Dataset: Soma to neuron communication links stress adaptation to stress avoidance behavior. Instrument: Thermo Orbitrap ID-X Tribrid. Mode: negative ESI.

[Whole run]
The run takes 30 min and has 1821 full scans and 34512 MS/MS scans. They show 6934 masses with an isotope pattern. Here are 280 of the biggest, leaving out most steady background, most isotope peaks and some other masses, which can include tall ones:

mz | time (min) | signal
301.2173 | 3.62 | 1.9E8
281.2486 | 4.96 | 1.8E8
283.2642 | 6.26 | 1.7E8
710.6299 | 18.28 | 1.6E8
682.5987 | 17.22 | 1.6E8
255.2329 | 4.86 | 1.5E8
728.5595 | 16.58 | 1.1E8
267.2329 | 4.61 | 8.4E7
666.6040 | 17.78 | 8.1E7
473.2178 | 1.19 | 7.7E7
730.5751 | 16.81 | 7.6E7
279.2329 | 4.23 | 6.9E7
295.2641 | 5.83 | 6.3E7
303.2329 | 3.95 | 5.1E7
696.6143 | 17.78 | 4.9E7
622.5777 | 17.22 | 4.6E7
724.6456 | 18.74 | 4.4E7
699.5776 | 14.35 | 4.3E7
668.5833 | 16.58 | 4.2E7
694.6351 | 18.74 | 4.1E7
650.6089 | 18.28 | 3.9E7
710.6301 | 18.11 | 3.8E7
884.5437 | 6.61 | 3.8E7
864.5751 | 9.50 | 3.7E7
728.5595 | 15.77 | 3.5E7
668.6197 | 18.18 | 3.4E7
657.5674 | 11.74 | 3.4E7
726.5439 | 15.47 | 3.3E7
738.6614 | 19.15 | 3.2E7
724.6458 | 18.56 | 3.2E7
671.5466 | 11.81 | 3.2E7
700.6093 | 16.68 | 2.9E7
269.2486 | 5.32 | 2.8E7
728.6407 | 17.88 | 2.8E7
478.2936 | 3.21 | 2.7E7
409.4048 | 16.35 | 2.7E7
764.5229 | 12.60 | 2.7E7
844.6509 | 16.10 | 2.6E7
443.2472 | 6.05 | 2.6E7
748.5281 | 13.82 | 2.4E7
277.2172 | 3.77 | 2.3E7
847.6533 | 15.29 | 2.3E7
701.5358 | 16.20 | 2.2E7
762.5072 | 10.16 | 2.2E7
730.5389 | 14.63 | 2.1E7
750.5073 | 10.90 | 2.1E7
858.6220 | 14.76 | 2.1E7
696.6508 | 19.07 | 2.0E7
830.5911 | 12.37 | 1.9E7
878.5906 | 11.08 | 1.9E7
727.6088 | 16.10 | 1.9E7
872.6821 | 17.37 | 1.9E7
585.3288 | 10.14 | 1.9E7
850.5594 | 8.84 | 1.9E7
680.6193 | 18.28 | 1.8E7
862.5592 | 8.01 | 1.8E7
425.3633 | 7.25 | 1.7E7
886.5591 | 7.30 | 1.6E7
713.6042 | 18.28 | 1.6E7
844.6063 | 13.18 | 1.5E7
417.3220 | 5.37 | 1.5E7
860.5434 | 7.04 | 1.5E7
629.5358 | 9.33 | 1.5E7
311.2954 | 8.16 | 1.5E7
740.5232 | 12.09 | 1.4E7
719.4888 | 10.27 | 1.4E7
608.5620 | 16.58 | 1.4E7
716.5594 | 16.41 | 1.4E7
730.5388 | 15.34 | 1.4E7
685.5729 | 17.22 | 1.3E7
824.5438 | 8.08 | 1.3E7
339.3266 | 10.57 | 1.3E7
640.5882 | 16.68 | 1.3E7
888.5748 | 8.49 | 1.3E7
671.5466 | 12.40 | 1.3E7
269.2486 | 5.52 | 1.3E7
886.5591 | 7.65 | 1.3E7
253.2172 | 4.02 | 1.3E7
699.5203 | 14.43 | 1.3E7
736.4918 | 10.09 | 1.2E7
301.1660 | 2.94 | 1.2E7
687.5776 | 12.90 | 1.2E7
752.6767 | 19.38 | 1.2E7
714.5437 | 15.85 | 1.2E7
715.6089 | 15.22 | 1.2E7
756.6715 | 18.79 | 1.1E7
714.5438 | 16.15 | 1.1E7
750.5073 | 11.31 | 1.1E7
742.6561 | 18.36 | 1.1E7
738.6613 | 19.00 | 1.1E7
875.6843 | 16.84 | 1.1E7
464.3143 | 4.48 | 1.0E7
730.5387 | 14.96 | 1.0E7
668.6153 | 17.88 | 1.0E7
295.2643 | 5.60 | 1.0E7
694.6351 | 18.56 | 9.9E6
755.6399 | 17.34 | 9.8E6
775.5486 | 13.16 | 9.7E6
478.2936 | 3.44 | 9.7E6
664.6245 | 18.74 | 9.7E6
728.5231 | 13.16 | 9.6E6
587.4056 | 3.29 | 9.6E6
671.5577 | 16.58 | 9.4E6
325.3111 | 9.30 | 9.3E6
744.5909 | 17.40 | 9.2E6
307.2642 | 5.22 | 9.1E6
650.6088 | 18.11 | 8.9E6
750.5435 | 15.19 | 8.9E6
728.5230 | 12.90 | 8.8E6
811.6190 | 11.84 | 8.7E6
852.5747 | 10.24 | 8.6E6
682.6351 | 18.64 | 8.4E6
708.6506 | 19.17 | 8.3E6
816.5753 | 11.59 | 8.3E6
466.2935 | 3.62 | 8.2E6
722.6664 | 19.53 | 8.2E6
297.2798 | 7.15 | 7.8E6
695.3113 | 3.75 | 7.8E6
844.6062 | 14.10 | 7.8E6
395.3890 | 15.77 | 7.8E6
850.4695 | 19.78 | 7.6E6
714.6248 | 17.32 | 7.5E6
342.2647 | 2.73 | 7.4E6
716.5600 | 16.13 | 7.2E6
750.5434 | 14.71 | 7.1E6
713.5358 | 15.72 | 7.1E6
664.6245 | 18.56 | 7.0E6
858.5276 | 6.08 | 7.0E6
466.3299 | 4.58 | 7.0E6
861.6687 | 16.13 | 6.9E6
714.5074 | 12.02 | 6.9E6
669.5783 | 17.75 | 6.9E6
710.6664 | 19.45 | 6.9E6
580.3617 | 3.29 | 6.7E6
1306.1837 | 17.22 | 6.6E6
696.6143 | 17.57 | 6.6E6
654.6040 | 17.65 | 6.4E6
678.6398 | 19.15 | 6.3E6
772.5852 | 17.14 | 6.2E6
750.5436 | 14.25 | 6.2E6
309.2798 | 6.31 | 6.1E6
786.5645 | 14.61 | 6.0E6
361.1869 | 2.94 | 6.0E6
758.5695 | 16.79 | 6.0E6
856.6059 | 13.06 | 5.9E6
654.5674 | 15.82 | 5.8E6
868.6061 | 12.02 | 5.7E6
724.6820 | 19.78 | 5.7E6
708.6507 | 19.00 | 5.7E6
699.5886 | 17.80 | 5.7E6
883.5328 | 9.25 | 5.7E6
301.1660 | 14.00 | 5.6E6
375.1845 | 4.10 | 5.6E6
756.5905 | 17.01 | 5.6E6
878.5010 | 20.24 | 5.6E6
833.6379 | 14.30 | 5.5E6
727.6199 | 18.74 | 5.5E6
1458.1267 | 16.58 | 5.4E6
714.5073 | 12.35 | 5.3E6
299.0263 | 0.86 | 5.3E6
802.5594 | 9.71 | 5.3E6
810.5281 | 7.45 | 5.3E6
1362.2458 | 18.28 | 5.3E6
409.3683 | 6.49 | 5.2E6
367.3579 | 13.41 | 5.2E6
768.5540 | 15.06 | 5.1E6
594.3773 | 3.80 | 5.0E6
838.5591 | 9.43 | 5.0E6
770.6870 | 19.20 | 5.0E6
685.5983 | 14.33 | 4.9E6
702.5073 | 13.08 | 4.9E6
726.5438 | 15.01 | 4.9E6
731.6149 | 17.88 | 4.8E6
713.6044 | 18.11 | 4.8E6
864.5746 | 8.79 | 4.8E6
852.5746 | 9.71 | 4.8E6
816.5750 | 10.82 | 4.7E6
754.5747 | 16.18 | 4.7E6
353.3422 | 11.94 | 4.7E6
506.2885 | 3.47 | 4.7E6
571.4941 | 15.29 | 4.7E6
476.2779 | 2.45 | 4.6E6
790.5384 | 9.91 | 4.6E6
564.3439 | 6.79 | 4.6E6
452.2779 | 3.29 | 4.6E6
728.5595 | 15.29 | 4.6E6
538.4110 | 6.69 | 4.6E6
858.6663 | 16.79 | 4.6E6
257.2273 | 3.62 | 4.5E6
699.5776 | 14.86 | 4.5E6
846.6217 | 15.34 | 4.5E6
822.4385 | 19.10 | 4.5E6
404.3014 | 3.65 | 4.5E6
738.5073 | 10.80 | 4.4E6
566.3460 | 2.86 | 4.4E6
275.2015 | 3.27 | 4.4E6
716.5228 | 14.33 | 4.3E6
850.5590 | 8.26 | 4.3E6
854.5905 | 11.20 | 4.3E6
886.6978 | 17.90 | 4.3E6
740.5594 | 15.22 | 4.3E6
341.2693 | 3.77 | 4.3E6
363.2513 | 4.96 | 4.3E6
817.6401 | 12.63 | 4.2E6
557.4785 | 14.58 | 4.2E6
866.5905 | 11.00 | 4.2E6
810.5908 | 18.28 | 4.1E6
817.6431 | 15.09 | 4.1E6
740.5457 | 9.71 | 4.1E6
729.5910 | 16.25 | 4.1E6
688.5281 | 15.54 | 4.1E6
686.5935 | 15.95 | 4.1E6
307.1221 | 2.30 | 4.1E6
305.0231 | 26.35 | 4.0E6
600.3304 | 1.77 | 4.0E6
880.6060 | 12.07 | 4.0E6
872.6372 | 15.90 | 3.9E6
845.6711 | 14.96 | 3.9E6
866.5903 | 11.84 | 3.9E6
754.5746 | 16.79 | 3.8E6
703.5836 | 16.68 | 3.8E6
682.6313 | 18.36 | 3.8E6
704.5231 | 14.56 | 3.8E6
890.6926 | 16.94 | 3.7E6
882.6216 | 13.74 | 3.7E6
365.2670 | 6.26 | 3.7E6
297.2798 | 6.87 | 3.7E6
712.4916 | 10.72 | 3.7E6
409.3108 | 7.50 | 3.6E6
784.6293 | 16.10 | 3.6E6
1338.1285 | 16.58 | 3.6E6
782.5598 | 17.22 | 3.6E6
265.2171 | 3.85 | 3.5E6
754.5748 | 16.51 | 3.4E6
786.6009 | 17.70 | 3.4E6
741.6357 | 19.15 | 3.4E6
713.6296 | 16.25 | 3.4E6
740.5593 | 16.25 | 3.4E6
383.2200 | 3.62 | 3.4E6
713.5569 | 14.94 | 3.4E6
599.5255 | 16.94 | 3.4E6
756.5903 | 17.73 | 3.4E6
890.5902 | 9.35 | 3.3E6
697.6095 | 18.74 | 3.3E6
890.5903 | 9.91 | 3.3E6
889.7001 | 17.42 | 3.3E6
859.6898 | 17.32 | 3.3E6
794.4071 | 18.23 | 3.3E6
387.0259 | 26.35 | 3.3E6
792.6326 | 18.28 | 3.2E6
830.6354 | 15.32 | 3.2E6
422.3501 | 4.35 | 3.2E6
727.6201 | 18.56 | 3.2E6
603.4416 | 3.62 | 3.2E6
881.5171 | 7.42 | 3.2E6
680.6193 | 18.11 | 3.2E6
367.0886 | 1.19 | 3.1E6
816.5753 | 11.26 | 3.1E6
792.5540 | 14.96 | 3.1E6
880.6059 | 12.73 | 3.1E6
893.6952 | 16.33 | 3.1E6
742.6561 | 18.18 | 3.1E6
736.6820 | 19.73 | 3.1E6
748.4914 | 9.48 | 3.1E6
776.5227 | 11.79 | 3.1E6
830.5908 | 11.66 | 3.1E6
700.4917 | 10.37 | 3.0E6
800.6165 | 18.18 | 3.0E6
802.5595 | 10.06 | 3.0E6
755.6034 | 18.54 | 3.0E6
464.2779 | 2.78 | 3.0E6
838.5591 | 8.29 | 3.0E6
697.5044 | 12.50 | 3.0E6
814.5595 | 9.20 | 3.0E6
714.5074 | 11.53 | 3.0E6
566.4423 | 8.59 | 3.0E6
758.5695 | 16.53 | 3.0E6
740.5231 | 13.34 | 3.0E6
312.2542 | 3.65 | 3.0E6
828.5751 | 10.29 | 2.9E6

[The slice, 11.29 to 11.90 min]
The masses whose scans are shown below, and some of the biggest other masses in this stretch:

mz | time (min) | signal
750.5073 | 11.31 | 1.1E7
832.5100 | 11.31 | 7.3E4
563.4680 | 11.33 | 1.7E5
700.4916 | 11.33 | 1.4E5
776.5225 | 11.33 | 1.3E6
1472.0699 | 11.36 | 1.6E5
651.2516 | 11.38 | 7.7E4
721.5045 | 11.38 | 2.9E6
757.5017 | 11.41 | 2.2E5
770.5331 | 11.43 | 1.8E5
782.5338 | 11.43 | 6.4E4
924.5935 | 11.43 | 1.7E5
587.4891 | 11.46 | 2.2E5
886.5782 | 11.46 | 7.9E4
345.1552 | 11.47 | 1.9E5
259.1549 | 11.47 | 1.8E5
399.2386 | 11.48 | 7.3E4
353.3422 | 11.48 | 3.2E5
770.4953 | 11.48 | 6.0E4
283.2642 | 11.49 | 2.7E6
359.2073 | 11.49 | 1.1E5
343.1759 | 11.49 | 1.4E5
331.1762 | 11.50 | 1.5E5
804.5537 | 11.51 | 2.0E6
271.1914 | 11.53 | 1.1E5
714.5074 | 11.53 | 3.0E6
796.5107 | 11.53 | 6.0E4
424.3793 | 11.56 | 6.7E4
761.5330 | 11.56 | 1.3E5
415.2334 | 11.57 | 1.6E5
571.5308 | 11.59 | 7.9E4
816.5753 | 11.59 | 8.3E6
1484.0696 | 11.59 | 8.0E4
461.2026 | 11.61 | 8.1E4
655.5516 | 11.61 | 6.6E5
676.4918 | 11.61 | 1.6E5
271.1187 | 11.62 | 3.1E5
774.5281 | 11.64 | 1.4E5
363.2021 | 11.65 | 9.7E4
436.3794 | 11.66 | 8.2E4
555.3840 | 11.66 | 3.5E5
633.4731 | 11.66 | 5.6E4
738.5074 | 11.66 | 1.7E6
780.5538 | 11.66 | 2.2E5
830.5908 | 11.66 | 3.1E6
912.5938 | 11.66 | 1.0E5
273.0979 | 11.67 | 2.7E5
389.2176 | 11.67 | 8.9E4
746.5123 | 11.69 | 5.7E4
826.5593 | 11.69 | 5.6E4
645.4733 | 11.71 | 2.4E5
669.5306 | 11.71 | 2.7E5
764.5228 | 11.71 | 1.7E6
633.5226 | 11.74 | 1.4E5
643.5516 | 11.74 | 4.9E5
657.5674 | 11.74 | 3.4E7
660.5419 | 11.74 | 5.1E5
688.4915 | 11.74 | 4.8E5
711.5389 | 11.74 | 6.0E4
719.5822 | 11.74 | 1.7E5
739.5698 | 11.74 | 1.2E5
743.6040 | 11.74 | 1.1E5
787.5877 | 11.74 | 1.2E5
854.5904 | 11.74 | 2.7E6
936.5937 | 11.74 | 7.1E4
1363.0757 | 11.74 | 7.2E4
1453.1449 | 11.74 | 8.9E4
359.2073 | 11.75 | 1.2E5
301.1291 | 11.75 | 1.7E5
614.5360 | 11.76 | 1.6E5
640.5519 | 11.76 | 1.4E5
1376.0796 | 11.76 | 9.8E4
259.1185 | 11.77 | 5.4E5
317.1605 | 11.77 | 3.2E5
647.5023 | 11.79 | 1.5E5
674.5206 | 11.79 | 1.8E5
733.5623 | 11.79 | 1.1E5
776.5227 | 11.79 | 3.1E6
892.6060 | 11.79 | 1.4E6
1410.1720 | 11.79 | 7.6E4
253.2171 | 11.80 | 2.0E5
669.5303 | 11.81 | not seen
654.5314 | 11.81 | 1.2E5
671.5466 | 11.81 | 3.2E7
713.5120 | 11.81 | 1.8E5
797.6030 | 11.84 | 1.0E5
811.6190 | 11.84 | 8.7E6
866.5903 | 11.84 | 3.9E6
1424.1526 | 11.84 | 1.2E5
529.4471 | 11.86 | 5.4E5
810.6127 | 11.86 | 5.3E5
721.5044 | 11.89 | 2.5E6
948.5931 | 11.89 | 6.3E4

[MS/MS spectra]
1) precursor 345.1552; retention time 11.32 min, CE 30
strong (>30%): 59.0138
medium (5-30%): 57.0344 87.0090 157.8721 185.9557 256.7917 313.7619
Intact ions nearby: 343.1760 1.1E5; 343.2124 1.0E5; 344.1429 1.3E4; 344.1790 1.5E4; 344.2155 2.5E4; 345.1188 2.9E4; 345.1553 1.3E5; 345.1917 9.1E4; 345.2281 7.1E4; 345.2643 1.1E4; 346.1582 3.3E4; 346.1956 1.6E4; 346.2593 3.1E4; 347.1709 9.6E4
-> The ion is C16H25O8-.
Fragment ions:
- 57.0344 C3H5O-
- 59.0138 C2H3O2-
- 87.0090 C3H3O3-

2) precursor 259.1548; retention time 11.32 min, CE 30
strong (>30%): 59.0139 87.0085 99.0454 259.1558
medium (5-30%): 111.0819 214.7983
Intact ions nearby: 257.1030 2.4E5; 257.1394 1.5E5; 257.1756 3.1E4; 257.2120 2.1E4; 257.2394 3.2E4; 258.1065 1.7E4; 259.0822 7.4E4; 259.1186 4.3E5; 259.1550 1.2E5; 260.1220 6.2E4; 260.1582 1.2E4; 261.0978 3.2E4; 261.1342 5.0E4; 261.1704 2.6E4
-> The ion is C13H23O5-.
Fragment ions:
- 59.0139 C2H3O2-
- 87.0085 C3H3O3-
- 99.0454 C5H7O2-
- 111.0819 C7H11O-
- 259.1558 precursor

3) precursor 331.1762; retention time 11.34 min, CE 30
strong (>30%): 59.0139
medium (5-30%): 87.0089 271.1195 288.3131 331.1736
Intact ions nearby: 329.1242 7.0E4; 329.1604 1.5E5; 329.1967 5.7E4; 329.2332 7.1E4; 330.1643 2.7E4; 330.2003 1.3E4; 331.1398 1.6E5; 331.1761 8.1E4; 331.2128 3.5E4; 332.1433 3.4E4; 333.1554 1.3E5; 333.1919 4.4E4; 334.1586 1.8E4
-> The ion is C16H27O7-.
Fragment ions:
- 59.0139 C2H3O2-
- 87.0089 C3H3O3-
- 271.1195 C13H19O6- loss of C3H8O
- 331.1736 precursor

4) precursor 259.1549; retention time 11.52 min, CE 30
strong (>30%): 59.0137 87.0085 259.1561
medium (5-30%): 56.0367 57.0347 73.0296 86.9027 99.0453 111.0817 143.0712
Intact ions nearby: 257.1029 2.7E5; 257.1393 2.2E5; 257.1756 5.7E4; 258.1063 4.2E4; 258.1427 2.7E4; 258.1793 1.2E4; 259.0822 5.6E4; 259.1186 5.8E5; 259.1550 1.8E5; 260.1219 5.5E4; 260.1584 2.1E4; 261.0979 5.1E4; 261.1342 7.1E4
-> The ion is C13H23O5-.
Fragment ions:
- 57.0347 C3H5O-
- 59.0137 C2H3O2-
- 73.0296 C3H5O2-
- 87.0085 C3H3O3-
- 99.0453 C5H7O2-
- 111.0817 C7H11O-
- 143.0712 C7H11O3-
- 259.1561 precursor

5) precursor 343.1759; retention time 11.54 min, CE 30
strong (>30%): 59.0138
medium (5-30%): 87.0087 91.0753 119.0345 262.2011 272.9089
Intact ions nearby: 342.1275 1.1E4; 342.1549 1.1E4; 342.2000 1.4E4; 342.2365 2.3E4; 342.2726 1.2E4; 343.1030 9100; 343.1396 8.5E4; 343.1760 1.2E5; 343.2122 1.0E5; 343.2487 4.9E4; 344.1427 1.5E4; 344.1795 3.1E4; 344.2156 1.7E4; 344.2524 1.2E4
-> The ion is C17H27O7-.
Fragment ions:
- 59.0138 C2H3O2-
- 87.0087 C3H3O3-
- 119.0345 C4H7O4-

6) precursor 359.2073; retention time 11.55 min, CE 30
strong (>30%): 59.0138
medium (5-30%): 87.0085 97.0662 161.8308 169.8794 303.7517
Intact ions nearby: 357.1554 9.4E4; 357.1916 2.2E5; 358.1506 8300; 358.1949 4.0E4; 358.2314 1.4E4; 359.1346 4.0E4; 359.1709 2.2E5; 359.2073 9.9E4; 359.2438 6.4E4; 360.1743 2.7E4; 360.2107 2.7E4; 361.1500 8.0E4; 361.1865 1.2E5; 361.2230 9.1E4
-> The ion is C18H31O7-.
Fragment ions:
- 59.0138 C2H3O2-
- 87.0085 C3H3O3-
- 97.0662 C6H9O-

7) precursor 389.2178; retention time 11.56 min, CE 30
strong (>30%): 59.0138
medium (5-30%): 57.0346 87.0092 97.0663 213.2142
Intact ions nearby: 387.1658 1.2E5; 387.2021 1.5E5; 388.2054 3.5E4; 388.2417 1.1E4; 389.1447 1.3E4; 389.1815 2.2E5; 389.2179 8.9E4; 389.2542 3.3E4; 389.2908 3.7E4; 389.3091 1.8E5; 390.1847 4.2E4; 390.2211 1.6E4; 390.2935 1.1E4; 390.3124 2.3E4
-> The ion is C19H33O8-.
Fragment ions:
- 57.0346 C3H5O-
- 59.0138 C2H3O2-
- 87.0092 C3H3O3-
- 97.0663 C6H9O-

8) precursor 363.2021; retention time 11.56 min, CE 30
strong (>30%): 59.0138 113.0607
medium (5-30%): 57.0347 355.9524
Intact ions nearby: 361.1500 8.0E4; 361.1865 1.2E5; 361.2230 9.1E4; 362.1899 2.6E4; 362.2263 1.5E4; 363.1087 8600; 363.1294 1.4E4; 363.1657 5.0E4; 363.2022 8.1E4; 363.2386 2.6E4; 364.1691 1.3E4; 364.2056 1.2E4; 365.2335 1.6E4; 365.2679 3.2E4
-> The ion is C17H31O8-.
Fragment ions:
- 57.0347 C3H5O-
- 59.0138 C2H3O2-
- 113.0607 C6H9O2-

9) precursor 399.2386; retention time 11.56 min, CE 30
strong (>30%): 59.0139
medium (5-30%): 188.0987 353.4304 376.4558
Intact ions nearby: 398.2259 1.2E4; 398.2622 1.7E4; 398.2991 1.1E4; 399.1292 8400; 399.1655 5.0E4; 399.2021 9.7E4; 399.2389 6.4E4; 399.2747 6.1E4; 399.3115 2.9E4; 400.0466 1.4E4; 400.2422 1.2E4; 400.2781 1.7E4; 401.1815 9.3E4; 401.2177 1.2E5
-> The ion is C21H35O7-.
Fragment ions:
- 59.0139 C2H3O2-

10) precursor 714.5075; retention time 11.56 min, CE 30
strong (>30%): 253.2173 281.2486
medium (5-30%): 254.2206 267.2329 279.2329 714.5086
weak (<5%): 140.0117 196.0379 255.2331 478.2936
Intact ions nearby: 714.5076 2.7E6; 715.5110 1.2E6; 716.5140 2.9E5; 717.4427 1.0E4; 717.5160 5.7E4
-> Level 3: PE 34:2 | C39H74NO8P | [M-H]-.
Fragment ions:
- 140.0117 C2H7NO4P-
- 253.2173 C16H29O2-
- 267.2329 C17H31O2-
- 279.2329 C18H31O2-
- 281.2486 C18H33O2-
- 714.5086 precursor

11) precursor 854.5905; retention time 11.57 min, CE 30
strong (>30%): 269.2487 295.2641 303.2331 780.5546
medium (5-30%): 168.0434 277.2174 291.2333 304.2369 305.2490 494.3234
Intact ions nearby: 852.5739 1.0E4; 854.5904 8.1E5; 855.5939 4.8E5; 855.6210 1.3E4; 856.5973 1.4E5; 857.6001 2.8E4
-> [M+CH3COO]- of PC 37:4, C45H82NO8P (rule-based lipid annotation). Sum composition; the individual chains are not resolved.
Fragment ions:
- 168.0434 C4H11NO4P-
- 269.2487 C17H33O2-
- 277.2174 C18H29O2-
- 291.2333 C19H31O2-
- 295.2641 C19H35O2-
- 303.2331 C20H31O2-
- 305.2490 C20H33O2-
- 780.5546 C44H79NO8P- loss of C3H6O2

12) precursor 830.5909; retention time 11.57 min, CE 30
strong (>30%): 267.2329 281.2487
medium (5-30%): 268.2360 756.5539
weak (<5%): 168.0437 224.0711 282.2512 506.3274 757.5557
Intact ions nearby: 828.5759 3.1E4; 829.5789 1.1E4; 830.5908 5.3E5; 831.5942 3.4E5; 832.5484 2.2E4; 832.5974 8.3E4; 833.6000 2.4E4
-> The fragments point to phosphatidylcholine: PC 17:1_18:1, C43H82NO8P, [M+CH3COO]-.
Fragment ions:
- 267.2329 C17H31O2-
- 281.2487 C18H33O2-
- 756.5539 C42H79NO8P- loss of C3H6O2

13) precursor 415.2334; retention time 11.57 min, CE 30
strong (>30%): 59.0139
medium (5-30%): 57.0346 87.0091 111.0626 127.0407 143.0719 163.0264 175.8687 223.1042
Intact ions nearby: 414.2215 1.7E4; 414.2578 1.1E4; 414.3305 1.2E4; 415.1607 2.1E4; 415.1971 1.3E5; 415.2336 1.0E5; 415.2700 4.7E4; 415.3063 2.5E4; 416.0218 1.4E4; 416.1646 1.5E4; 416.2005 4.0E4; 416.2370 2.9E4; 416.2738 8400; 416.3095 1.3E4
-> The ion is C21H35O8-.
Fragment ions:
- 57.0346 C3H5O-
- 59.0139 C2H3O2-
- 87.0091 C3H3O3-
- 127.0407 C6H7O3-
- 143.0719 C7H11O3-

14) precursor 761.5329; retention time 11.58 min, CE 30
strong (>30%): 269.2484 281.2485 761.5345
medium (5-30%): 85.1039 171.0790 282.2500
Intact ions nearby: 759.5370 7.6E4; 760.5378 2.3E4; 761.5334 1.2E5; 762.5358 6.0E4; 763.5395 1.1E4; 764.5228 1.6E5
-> Ion formula probably C41H78O10P-.
Fragment ions:
- 171.0790 C5H16O4P-
- 269.2484 C17H33O2-
- 281.2485 C18H33O2-
- 761.5345 precursor

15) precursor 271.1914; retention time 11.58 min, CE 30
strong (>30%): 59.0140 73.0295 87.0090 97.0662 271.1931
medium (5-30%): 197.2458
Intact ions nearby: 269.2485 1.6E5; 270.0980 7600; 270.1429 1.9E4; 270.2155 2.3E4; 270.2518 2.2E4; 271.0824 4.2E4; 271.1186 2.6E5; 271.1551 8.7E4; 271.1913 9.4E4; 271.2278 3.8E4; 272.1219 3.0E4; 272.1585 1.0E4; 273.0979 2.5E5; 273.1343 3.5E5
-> The ion is C15H27O4-.
Fragment ions:
- 59.0140 C2H3O2-
- 73.0295 C3H5O2-
- 87.0090 C3H3O3-
- 97.0662 C6H9O-
- 271.1931 precursor

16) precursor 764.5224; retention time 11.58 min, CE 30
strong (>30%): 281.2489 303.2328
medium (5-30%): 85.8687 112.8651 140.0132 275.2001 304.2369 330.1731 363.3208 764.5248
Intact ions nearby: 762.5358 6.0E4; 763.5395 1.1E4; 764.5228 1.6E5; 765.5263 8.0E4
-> Fragments are those of a phosphatidylethanolamine. Mass fits PE 18:1_20:4, C43H76NO8P, as [M-H]-.
Fragment ions:
- 281.2489 C18H33O2-
- 303.2328 C20H31O2-
- 764.5248 precursor

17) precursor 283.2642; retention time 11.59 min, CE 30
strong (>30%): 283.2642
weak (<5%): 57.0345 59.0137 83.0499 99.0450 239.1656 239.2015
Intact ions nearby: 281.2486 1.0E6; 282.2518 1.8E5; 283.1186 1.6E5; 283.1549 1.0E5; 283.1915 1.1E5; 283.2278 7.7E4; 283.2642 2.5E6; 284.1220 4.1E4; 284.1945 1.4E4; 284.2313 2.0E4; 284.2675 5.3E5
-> The ion is C18H35O2-. May be an in-source fragment.
Fragment ions:
- 57.0345 C3H5O-
- 59.0137 C2H3O2-
- 83.0499 C5H7O-
- 99.0450 C5H7O2-
- 239.2015 C15H27O2- loss of C3H8
- 283.2642 precursor

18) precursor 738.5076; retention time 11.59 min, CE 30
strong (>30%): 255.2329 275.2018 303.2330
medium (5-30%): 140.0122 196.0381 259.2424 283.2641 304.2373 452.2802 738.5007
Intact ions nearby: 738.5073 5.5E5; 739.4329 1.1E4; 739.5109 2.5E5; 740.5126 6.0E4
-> Fragments are those of a phosphatidylethanolamine. Mass fits PE 36:4, C41H74NO8P, as [M-H]-.
Fragment ions:
- 140.0122 C2H7NO4P-
- 196.0381 C5H11NO5P-
- 255.2329 C16H31O2-
- 259.2424 C19H31-
- 275.2018 C18H27O2-
- 283.2641 C18H35O2-
- 303.2330 C20H31O2-
- 738.5007 precursor

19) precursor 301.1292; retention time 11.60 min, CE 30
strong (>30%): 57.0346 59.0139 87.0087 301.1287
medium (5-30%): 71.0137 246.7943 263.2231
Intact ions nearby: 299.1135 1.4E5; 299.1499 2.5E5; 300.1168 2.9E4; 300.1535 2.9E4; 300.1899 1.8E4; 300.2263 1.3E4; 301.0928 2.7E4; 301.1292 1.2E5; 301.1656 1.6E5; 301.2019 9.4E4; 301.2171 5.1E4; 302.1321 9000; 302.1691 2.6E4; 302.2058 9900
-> The ion is C14H21O7-.
Fragment ions:
- 57.0346 C3H5O-
- 59.0139 C2H3O2-
- 71.0137 C3H3O2-
- 87.0087 C3H3O3-
- 301.1287 precursor

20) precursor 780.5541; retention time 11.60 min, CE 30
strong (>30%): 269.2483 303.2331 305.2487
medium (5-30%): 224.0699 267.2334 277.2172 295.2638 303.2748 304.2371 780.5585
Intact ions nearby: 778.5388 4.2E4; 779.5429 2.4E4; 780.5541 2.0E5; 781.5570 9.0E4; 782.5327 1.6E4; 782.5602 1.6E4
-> Likely formula C44H80NO8P ([M-H]-, ion C44H79NO8P-).
Fragment ions:
- 224.0699 C7H15NO5P-
- 267.2334 C17H31O2-
- 269.2483 C17H33O2-
- 277.2172 C18H29O2-
- 295.2638 C19H35O2-
- 303.2331 C20H31O2-
- 305.2487 C20H33O2-
- 780.5585 precursor

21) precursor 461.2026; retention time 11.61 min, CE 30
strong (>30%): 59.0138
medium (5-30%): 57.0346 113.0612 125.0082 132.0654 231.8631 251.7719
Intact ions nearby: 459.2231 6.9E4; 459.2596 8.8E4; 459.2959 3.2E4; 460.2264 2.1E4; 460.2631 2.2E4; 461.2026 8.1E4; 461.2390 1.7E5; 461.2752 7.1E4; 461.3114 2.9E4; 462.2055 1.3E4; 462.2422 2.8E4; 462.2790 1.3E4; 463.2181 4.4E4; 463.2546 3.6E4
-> The ion is C21H33O11-.
Fragment ions:
- 57.0346 C3H5O-
- 59.0138 C2H3O2-
- 113.0612 C6H9O2-

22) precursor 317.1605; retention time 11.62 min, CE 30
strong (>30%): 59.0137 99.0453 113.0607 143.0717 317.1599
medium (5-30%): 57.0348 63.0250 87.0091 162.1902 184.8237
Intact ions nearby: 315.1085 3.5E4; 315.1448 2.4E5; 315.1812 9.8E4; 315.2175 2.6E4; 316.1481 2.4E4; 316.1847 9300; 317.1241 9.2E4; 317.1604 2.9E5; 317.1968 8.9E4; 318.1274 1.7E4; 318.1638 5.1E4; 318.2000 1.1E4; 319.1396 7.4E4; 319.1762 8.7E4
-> The ion is C15H25O7-.
Fragment ions:
- 57.0348 C3H5O-
- 59.0137 C2H3O2-
- 87.0091 C3H3O3-
- 99.0453 C5H7O2-
- 113.0607 C6H9O2-
- 143.0717 C7H11O3-
- 317.1599 precursor

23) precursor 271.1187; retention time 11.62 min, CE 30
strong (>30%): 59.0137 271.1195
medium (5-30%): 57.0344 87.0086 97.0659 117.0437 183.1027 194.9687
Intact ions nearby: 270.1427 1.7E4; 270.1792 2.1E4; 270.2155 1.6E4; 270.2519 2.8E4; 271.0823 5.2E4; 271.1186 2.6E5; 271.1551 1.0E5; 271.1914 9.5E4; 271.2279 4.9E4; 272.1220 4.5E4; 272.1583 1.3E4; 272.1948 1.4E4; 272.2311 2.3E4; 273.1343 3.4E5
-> The ion is C13H19O6-.
Fragment ions:
- 57.0344 C3H5O-
- 59.0137 C2H3O2-
- 87.0086 C3H3O3-
- 97.0659 C6H9O-
- 183.1027 C10H15O3- loss of C3H4O3
- 271.1195 precursor

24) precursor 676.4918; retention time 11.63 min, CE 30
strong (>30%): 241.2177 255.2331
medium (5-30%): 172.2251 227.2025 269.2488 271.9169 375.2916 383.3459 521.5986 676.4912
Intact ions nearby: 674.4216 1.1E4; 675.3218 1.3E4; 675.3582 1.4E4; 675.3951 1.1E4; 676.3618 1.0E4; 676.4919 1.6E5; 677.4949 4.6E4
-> The ion is C36H71NO8P-. Likely class: Glycerophospholipids.
Fragment ions:
- 227.2025 C14H27O2-
- 241.2177 C15H29O2-
- 255.2331 C16H31O2-
- 269.2488 C17H33O2-
- 676.4912 precursor

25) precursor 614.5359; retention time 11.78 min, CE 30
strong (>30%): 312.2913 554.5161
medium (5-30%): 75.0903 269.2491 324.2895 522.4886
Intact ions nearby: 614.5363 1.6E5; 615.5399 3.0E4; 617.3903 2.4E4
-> The ion is C36H72NO6-.
Fragment ions:
- 269.2491 C17H33O2-
- 312.2913 C19H38NO2-
- 522.4886 C33H64NO3- loss of C3H8O3
- 554.5161 C34H68NO4- loss of C2H4O2

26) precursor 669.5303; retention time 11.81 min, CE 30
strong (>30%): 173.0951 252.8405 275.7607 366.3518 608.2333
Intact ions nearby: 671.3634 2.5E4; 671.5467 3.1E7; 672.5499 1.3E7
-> Ion formula probably C39H73O8-. Some main peaks are unassigned, so the spectrum may be mixed.

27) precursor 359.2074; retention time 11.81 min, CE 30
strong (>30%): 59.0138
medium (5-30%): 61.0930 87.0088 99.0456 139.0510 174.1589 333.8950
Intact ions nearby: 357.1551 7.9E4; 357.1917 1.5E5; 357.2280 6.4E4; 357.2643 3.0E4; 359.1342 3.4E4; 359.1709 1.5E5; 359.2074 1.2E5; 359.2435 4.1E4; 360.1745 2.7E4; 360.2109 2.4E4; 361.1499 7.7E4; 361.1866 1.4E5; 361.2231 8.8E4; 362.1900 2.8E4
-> The ion is C18H31O7-.
Fragment ions:
- 59.0138 C2H3O2-
- 87.0088 C3H3O3-
- 99.0456 C5H7O2-

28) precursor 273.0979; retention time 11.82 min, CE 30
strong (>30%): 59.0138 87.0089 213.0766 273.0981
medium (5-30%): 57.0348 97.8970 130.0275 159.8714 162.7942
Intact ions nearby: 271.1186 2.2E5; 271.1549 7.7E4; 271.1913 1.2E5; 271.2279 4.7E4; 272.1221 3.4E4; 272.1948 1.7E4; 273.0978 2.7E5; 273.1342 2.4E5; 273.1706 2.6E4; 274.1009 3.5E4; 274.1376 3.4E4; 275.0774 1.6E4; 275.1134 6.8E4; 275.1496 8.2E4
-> The ion is C12H17O7-.
Fragment ions:
- 57.0348 C3H5O-
- 59.0138 C2H3O2-
- 87.0089 C3H3O3-
- 213.0766 C10H13O5- loss of C2H4O2
- 273.0981 precursor

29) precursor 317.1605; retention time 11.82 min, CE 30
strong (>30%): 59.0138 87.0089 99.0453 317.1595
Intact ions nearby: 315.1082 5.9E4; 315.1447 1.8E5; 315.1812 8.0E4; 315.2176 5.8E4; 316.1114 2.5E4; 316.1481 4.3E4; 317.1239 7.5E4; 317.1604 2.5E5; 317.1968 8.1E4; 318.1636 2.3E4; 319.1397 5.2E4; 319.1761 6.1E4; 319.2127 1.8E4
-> The ion is C15H25O7-.
Fragment ions:
- 59.0138 C2H3O2-
- 87.0089 C3H3O3-
- 99.0453 C5H7O2-
- 317.1595 precursor

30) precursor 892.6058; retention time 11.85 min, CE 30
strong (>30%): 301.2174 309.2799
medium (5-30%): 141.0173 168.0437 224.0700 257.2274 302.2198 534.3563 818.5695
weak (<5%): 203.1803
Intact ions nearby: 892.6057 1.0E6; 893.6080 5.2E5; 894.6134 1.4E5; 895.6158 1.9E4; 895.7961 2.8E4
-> Lipid: PC 20:1_20:5 (C48H84NO8P, [M+CH3COO]-).
Fragment ions:
- 168.0437 C4H11NO4P-
- 224.0700 C7H15NO5P-
- 257.2274 C19H29-
- 301.2174 C20H29O2-
- 309.2799 C20H37O2-
- 534.3563 C27H53NO7P-
- 818.5695 C47H81NO8P- loss of C3H6O2

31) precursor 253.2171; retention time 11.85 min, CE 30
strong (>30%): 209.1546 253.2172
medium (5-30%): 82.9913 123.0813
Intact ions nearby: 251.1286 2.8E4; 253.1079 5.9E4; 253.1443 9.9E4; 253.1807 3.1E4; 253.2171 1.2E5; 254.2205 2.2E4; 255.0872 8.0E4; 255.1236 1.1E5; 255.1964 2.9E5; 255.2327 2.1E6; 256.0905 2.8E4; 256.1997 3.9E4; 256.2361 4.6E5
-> The ion is C16H29O2-. May be an in-source fragment.
Fragment ions:
- 123.0813 C8H11O-
- 209.1546 C13H21O2- loss of C3H8
- 253.2172 precursor

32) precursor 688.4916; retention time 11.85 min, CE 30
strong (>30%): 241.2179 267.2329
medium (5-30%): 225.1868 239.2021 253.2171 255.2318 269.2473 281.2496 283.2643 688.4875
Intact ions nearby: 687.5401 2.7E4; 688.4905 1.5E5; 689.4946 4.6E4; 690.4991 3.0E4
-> Likely formula C37H72NO8P ([M-H]-, ion C37H71NO8P-).
Fragment ions:
- 225.1868 C14H25O2-
- 239.2021 C15H27O2-
- 241.2179 C15H29O2-
- 253.2171 C16H29O2-
- 267.2329 C17H31O2-
- 281.2496 C18H33O2-
- 283.2643 C18H35O2-
- 688.4875 precursor

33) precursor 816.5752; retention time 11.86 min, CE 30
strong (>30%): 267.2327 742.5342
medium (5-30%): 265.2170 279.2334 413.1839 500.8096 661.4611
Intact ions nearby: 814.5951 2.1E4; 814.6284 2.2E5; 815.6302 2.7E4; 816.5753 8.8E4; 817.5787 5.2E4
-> Likely formula C42H80NO8P ([M+CH3COO]-, ion C44H83NO10P-).
Fragment ions:
- 265.2170 C17H29O2-
- 267.2327 C17H31O2-
- 279.2334 C18H31O2-

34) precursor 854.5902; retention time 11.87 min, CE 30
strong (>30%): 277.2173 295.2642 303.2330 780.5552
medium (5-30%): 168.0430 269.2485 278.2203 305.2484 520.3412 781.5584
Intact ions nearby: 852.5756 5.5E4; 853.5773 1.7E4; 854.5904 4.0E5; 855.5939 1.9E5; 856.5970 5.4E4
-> Lipid: PC 37:4 (C45H82NO8P, [M+CH3COO]-).
Fragment ions:
- 168.0430 C4H11NO4P-
- 269.2485 C17H33O2-
- 277.2173 C18H29O2-
- 295.2642 C19H35O2-
- 303.2330 C20H31O2-
- 305.2484 C20H33O2-
- 520.3412 C26H51NO7P-
- 780.5552 C44H79NO8P- loss of C3H6O2

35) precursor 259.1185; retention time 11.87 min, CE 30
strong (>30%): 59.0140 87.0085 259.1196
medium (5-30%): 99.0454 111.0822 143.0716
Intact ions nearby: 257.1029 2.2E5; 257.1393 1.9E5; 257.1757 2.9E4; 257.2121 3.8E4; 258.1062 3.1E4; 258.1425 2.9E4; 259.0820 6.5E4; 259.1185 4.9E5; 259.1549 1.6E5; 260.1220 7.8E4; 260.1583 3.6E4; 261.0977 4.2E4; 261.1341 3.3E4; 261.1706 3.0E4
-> The ion is C12H19O6-.
Fragment ions:
- 59.0140 C2H3O2-
- 87.0085 C3H3O3-
- 99.0454 C5H7O2-
- 111.0822 C7H11O-
- 143.0716 C7H11O3-
- 259.1196 precursor

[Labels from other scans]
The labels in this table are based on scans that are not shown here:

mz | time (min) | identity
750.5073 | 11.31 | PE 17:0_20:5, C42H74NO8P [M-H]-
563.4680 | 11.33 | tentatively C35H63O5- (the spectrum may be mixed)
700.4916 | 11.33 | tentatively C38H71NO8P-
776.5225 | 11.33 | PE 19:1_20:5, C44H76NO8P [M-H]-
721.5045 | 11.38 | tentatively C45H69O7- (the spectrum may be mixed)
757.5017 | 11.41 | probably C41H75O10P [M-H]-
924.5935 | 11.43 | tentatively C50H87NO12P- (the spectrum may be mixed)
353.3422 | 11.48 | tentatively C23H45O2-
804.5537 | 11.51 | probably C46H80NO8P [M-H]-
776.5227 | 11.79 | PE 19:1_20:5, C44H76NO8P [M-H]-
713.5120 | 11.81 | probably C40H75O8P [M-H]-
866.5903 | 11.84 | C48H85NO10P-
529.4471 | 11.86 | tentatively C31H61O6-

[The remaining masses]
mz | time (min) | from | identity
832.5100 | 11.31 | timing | probably [M-H+CH3COONa]- of the molecule that gives 750.5073 (PE 17:0_20:5)
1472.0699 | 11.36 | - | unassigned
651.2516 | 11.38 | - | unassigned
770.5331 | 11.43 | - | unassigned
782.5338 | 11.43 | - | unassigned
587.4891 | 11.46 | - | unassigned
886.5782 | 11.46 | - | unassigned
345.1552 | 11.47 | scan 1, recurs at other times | C16H25O8- (perhaps background, or a peak's tail)
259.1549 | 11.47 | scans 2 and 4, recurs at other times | C13H23O5- (perhaps background, or a peak's tail)
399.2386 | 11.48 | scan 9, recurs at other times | C21H35O7- (perhaps background, or a peak's tail)
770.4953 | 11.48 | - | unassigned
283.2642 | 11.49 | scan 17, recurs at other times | C18H35O2- (perhaps background, or a peak's tail)
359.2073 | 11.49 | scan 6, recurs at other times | C18H31O7- (perhaps background, or a peak's tail)
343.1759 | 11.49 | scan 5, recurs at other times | C17H27O7- (perhaps background, or a peak's tail)
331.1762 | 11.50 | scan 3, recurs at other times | C16H27O7- (perhaps background, or a peak's tail)
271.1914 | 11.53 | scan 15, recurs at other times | C15H27O4- (perhaps background, or a peak's tail)
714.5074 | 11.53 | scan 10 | PE 34:2, C39H74NO8P [M-H]-
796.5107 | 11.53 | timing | probably [M-H+CH3COONa]- of the molecule that gives 714.5074 (PE 34:2)
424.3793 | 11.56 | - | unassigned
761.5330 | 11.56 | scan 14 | tentatively C41H78O10P-
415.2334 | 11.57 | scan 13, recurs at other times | C21H35O8- (perhaps background, or a peak's tail)
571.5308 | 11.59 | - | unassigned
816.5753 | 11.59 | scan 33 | probably C42H80NO8P [M+CH3COO]-
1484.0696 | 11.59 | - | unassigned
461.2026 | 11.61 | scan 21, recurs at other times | C21H33O11- (perhaps background, or a peak's tail)
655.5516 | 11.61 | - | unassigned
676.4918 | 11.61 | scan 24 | C36H71NO8P-
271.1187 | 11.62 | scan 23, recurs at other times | C13H19O6- (perhaps background, or a peak's tail)
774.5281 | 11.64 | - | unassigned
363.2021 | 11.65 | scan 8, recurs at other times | C17H31O8- (perhaps background, or a peak's tail)
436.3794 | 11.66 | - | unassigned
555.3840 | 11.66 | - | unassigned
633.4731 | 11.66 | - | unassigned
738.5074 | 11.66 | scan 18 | PE 36:4, C41H74NO8P [M-H]-
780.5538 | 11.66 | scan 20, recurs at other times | probably C44H80NO8P [M-H]- (perhaps background, or a peak's tail)
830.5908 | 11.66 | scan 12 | PC 17:1_18:1, C43H82NO8P [M+CH3COO]-
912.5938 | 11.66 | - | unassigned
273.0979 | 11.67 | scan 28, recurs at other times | C12H17O7- (perhaps background, or a peak's tail)
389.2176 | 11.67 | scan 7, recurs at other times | C19H33O8- (perhaps background, or a peak's tail)
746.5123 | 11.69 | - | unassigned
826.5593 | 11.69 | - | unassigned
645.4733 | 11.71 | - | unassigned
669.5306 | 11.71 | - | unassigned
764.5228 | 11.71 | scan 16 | PE 18:1_20:4, C43H76NO8P [M-H]-
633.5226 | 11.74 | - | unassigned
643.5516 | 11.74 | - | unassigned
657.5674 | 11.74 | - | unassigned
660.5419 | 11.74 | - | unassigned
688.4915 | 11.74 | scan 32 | probably C37H72NO8P [M-H]-
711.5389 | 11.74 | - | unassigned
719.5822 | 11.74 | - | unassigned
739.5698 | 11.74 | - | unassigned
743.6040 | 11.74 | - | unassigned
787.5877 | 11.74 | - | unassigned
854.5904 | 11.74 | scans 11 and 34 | PC 37:4, C45H82NO8P [M+CH3COO]-
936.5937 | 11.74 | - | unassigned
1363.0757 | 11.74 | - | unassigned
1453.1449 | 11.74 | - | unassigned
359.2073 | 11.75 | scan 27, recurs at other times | C18H31O7- (perhaps background, or a peak's tail)
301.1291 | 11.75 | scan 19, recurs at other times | C14H21O7- (perhaps background, or a peak's tail)
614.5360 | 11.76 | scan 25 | C36H72NO6-
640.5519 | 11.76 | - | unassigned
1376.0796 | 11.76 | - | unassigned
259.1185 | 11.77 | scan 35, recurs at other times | C12H19O6- (perhaps background, or a peak's tail)
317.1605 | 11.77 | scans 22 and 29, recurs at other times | C15H25O7- (perhaps background, or a peak's tail)
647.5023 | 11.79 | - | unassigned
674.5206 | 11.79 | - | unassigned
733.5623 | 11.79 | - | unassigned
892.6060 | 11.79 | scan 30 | PC 20:1_20:5, C48H84NO8P [M+CH3COO]-
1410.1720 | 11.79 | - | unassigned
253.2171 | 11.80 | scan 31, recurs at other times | C16H29O2- (perhaps background, or a peak's tail)
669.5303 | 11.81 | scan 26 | tentatively C39H73O8- (the spectrum may be mixed) (not in the survey scan, so doubtful)
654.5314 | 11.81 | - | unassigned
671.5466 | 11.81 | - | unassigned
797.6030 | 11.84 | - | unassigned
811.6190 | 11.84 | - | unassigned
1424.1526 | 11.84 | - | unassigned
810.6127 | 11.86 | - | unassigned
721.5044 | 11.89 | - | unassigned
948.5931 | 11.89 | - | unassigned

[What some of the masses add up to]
- At 11.31 min, 2 masses probably come from one molecule, PE 17:0_20:5 (C42H74NO8P): 750.5073 [M-H]- and 832.5100 [M-H+CH3COONa]-.
- At 11.53 min, 2 masses probably come from one molecule, PE 34:2 (C39H74NO8P): 714.5074 [M-H]- and 796.5107 [M-H+CH3COONa]-.